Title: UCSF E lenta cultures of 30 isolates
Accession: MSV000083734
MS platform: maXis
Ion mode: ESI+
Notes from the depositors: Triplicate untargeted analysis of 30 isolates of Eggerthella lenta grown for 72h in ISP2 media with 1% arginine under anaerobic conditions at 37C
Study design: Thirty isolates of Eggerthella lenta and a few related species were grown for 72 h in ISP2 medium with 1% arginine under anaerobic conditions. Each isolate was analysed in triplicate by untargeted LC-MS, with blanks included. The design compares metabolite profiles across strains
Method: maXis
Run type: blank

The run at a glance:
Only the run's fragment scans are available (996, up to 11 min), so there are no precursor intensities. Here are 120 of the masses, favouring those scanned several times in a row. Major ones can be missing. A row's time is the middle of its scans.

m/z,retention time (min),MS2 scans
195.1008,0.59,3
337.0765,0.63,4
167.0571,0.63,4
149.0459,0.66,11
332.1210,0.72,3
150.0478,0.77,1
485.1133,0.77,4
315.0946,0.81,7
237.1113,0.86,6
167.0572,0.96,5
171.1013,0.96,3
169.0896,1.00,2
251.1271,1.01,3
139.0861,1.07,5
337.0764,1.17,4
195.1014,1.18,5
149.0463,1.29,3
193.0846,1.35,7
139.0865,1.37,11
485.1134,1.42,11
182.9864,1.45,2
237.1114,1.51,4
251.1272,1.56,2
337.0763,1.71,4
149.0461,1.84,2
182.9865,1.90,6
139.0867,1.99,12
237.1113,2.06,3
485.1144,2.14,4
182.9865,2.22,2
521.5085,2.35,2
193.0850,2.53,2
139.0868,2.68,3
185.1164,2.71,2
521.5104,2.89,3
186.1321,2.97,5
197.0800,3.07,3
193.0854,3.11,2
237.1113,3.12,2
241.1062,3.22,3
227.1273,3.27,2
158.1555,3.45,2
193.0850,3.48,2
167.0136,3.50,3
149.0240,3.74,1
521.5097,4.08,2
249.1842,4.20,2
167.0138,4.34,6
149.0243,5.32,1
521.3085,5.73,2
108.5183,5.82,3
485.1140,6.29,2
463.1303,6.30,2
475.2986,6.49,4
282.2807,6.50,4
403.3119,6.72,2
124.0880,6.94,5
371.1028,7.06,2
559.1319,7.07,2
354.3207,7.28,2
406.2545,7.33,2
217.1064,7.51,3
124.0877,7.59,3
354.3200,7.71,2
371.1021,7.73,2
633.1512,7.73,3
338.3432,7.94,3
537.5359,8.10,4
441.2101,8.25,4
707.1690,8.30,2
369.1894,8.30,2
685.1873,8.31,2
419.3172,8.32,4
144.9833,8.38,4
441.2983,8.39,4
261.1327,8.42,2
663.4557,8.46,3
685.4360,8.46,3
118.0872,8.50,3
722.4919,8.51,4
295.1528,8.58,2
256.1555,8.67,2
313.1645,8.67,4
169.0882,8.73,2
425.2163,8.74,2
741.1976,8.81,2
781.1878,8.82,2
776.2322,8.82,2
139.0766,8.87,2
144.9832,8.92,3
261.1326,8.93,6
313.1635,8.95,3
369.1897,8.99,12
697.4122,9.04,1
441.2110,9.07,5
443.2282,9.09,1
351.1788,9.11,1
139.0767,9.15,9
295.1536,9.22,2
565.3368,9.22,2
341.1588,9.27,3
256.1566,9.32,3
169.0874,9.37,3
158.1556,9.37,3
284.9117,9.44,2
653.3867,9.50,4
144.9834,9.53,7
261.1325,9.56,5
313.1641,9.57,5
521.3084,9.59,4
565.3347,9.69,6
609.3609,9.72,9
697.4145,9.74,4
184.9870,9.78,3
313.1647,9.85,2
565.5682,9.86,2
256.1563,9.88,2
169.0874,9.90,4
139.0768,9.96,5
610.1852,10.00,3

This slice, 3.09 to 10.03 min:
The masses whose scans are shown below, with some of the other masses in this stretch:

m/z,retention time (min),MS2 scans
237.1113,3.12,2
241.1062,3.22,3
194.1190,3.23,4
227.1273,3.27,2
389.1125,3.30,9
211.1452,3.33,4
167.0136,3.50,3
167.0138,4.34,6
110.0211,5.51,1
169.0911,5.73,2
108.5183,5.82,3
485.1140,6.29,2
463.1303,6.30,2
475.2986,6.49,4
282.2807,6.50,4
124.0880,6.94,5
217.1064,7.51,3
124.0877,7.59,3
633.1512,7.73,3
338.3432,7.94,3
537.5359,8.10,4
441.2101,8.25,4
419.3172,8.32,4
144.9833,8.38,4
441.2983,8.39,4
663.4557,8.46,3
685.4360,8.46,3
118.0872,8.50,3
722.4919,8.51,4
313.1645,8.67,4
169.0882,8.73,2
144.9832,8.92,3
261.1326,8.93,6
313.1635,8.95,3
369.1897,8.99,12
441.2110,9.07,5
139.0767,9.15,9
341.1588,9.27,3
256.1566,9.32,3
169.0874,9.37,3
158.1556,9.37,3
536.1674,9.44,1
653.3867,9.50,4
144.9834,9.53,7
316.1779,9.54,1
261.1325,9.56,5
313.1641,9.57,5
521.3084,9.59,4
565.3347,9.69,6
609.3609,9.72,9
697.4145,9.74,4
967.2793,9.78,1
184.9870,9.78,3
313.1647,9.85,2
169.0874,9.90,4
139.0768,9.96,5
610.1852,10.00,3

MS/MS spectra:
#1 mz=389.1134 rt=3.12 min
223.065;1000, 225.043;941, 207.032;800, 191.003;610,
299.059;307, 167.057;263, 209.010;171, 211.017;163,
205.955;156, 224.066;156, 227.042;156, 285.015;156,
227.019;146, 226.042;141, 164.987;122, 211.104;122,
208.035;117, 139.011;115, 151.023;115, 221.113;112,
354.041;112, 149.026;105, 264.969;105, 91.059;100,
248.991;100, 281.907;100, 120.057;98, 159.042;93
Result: Reads as siloxane background ion.

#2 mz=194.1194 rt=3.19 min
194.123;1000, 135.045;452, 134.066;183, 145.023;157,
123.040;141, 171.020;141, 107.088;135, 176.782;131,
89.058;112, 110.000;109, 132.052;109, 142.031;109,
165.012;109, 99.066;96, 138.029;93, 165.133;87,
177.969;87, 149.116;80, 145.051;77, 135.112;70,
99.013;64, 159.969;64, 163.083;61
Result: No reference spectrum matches. No confident formula. Neutral losses: C3H9N to 135.045.

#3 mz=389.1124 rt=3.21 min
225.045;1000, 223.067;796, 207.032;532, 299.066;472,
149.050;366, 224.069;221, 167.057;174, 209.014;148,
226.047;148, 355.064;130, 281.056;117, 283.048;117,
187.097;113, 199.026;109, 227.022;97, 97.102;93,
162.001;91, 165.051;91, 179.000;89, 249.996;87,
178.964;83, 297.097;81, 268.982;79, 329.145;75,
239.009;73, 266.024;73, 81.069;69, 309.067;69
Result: Reads as siloxane background ion.

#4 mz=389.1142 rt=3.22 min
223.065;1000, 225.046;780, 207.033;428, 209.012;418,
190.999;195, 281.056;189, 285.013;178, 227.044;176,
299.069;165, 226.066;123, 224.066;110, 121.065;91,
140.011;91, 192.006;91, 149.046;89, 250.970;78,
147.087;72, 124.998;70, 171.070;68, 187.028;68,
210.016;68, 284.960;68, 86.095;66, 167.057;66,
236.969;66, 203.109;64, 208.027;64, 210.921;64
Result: Reads as siloxane background ion.

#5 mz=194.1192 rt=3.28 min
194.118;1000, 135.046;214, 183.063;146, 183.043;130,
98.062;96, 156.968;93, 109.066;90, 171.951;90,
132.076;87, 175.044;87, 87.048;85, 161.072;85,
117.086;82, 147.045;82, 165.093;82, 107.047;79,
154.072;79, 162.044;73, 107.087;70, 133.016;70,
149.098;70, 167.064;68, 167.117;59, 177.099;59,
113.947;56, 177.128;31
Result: Ion formula probably C11H16NO2+. A better scan would help confirm this.

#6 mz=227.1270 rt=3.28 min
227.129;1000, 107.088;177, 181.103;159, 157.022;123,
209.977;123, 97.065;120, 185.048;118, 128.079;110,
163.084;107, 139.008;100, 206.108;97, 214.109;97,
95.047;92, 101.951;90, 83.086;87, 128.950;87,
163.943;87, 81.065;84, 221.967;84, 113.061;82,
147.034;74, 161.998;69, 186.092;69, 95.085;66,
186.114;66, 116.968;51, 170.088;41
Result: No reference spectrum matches. No confident formula. Neutral losses: C5H8O4 to 95.085. Fragments with one fitting formula: 83.086 C6H11+.

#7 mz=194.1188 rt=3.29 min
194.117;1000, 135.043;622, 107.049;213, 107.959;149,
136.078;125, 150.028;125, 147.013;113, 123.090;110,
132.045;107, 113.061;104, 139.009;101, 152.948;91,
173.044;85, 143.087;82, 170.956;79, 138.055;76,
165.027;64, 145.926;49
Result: Ion formula C11H16NO2+; adduct and structure open. A better scan would help confirm this.

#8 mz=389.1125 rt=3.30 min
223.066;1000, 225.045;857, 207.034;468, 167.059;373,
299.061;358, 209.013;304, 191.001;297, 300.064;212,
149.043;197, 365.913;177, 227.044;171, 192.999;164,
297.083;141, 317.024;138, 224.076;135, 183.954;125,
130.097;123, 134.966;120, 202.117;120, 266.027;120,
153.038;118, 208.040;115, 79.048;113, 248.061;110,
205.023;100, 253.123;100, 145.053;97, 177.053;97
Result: Reads as siloxane background ion.

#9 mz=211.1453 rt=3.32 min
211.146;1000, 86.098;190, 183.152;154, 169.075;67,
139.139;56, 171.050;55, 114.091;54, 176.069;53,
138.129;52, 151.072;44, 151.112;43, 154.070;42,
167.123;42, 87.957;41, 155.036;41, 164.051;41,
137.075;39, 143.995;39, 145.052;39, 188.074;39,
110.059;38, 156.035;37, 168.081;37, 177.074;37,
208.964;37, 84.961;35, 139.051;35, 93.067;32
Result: Ion formula probably C11H19N2O2+.

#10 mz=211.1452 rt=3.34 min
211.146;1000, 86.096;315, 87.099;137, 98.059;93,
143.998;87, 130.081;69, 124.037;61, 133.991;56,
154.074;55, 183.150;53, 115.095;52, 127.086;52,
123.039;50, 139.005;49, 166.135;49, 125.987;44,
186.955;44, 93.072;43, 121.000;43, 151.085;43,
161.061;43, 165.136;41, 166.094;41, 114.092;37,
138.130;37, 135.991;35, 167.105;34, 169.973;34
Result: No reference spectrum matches. No confident formula. Neutral losses: CO to 183.150. Fragments with one fitting formula: 114.092 C6H12NO+, 86.096 C5H12N+.

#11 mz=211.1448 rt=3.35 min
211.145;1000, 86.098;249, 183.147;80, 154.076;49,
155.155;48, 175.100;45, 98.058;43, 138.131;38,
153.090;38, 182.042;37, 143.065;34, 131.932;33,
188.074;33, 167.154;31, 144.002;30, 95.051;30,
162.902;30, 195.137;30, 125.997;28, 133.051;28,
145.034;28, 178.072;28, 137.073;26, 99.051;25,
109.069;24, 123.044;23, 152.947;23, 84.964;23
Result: Ion formula probably C11H19N2O2+.

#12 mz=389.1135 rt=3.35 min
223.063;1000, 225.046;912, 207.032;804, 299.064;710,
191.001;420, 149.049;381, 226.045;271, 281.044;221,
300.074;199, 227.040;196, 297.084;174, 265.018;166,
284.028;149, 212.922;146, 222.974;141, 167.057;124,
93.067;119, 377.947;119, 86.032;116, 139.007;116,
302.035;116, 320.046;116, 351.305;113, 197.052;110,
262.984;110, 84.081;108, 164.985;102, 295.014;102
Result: Reads as siloxane background ion.

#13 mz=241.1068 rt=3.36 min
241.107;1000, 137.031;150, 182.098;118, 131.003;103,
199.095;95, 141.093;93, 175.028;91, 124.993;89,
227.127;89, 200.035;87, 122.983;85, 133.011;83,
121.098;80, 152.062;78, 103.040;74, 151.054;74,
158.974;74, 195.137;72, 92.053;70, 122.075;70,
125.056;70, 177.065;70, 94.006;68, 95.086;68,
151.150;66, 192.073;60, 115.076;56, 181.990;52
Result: Ion formula probably C12H17O5+. Another ion of the same compound would help confirm this.

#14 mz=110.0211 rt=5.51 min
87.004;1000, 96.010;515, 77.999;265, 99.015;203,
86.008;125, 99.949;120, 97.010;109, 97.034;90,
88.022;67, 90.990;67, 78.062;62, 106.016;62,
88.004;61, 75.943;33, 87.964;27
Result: Reads as inorganic or metal-containing ion.

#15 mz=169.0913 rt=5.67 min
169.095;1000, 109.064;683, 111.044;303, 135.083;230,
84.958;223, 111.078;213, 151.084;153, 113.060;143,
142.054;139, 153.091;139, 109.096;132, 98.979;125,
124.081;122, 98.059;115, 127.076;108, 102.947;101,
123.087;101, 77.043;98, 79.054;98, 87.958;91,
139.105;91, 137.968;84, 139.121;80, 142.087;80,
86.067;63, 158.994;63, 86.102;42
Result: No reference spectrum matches. No confident formula. Neutral losses: CH2O2 to 123.087.

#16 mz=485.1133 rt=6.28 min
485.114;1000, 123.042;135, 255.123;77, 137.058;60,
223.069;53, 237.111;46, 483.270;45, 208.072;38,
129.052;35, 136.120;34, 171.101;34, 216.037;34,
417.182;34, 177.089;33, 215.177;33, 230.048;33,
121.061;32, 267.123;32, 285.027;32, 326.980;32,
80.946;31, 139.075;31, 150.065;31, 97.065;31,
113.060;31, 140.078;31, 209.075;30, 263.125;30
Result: Ion formula C23H21F3N2NaO3S+; adduct and structure open. Another ion of the same compound would help confirm this.
Peaks: m/z 97.065 C6H9O+ | m/z 113.060 C6H9O2+ | m/z 121.061 C3H9N2O3+ | m/z 139.075 C8H11O2+ | m/z 171.101 C9H15O3+ | m/z 267.123 C15H20FOS+ | m/z 485.114 C23H21F3N2NaO3S+ (precursor)

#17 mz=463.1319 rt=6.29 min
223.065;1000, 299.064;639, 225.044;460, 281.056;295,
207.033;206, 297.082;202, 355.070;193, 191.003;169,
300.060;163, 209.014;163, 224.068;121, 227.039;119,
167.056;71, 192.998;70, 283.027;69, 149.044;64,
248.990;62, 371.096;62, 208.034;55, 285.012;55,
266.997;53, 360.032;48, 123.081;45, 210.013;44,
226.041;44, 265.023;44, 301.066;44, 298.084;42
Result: Reads as siloxane background ion.

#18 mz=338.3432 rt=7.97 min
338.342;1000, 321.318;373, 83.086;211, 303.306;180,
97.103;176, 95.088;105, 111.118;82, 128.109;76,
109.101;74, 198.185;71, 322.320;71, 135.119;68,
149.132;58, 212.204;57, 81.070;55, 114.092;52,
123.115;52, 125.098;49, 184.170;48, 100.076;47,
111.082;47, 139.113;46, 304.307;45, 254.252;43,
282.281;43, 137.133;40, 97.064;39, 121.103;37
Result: Ion C22H44NO+, likely [M+H]+ of C22H43NO; structure open.
Peaks: m/z 81.070 C6H9+ | m/z 83.086 C6H11+ | m/z 97.064 C6H9O+ | m/z 100.076 C5H10NO+ | m/z 109.101 C8H13+ | m/z 111.118 C8H15+ | m/z 114.092 C6H12NO+ | m/z 137.133 C10H17+ | m/z 139.113 C9H15O+ | m/z 149.132 C11H17+ | m/z 184.170 C11H22NO+ | m/z 198.185 C12H24NO+ | m/z 282.281 C18H36NO+ (loss of C4H8) | m/z 303.306 C22H39+ (loss of H2O + NH3) | m/z 321.318 C22H41O+ (loss of NH3) | m/z 338.342 C22H44NO+ (precursor)

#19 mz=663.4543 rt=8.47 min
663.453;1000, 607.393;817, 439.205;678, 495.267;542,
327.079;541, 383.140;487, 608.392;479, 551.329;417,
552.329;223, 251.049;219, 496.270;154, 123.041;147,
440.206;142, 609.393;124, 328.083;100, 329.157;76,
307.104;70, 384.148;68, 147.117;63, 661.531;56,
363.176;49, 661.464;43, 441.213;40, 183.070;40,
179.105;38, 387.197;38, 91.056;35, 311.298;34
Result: [M+H]+ of C42H63O4P. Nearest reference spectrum Tris(2,4-di-tert-butylphenyl)phosphate, O(c1ccc(C(C)(C)C)cc1C(C)(C)C)P(=O)(Oc1ccc(C(C)(C)C)cc1C(C)(C)C)Oc1ccc(C(C)(C)C)cc1C(C)(C)C; the fit is partial, so an isomer is as likely.
Peaks: m/z 383.140 C22H24O4P+ | m/z 439.205 C26H32O4P+ | m/z 495.267 C30H40O4P+ | m/z 551.329 C34H48O4P+ | m/z 607.393 C38H56O4P+ (loss of C4H8) | m/z 663.453 C42H64O4P+ (precursor)

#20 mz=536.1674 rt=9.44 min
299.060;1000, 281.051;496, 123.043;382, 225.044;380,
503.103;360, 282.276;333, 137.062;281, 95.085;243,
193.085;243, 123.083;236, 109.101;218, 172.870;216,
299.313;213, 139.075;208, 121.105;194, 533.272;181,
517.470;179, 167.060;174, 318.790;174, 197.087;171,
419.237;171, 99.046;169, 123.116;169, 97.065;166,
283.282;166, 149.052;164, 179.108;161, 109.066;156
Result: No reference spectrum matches. No confident formula. Fragments with one fitting formula: 109.101 C8H13+, 95.085 C7H11+.

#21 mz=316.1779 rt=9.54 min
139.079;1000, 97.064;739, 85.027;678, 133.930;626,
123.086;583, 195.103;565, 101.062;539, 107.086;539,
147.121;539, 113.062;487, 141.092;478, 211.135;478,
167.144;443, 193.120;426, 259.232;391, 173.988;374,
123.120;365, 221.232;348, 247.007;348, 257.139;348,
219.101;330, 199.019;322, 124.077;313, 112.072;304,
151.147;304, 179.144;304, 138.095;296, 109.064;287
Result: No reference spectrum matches. No confident formula. Fragments with one fitting formula: 167.144 C11H19O+, 141.092 C8H13O2+, 107.086 C8H11+.

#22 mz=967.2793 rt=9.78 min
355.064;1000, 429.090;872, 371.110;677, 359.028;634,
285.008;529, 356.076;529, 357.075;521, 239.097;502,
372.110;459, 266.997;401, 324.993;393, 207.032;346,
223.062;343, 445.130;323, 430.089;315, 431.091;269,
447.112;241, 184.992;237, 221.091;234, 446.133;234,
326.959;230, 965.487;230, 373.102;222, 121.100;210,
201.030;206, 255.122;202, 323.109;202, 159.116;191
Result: Reads as siloxane background ion. A better scan would help confirm this.

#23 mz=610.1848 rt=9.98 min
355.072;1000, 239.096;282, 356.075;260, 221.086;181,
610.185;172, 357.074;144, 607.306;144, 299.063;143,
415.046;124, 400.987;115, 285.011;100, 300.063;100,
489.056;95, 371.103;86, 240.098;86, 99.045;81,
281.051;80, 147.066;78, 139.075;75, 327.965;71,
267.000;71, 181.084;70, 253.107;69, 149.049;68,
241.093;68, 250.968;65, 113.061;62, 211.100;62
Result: Reads as siloxane background ion. A better scan would help confirm this.

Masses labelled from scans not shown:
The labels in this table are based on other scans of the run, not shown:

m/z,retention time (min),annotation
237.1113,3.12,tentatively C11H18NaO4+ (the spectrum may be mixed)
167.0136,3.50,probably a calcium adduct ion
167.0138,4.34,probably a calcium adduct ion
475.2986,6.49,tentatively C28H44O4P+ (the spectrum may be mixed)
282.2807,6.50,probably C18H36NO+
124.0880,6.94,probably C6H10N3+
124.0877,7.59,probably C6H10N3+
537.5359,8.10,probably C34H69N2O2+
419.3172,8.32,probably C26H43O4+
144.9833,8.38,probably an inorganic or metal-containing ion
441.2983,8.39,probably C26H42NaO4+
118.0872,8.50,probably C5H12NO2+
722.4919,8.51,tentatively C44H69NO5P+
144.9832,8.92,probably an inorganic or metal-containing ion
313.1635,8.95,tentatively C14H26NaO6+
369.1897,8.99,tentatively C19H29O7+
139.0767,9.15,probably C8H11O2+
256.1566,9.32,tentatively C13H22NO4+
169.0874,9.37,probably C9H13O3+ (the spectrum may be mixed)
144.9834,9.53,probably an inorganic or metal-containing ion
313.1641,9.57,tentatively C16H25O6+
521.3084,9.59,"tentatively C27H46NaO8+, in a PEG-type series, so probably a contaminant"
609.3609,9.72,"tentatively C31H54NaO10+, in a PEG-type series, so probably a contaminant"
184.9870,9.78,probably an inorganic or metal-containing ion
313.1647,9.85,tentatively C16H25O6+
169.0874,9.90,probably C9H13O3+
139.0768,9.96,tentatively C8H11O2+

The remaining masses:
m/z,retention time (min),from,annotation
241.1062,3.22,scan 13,tentatively C12H17O5+
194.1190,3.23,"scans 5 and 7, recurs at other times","tentatively C11H16NO2+ (perhaps background, or a peak's tail)"
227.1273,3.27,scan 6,not assigned
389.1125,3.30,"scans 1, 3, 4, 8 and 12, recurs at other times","probably a siloxane background ion (perhaps background, or a peak's tail)"
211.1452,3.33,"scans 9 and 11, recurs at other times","tentatively C11H19N2O2+ (perhaps background, or a peak's tail)"
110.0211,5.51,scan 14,probably an inorganic or metal-containing ion
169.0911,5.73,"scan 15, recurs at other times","not assigned (perhaps background, or a peak's tail)"
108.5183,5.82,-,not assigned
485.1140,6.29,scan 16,probably C23H21F3N2NaO3S+
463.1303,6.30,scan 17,probably a siloxane background ion
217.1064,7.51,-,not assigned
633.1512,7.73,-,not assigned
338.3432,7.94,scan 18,probably C22H43NO [M+H]+
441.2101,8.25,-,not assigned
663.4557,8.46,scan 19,"tentatively Tris(2,4-di-tert-butylphenyl)phosphate or an isomer, C42H63O4P [M+H]+, usually a lab contaminant"
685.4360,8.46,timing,"probably [M+Na]+ of the molecule that gives 663.4557 (tentatively Tris(2,4-di-tert-butylphenyl)phosphate or an isomer), usually a lab contaminant"
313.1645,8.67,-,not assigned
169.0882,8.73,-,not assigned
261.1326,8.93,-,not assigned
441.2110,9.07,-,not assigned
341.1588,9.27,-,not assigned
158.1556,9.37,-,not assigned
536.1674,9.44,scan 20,not assigned
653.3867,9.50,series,"likely a PEG-type polymer or detergent, one of a series 44.026 Da apart in neutral mass"
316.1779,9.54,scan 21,not assigned
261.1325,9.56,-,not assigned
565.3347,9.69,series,"likely a PEG-type polymer or detergent, one of a series 44.026 Da apart in neutral mass"
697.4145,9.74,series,"likely a PEG-type polymer or detergent, one of a series 44.026 Da apart in neutral mass"
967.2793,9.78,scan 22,probably a siloxane background ion
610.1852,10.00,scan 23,probably a siloxane background ion

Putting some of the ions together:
- At 8.46 min, 2 masses probably come from one molecule, tentatively Tris(2,4-di-tert-butylphenyl)phosphate or an isomer (C42H63O4P), usually a lab contaminant: 663.4557 [M+H]+ and 685.4360 [M+Na]+.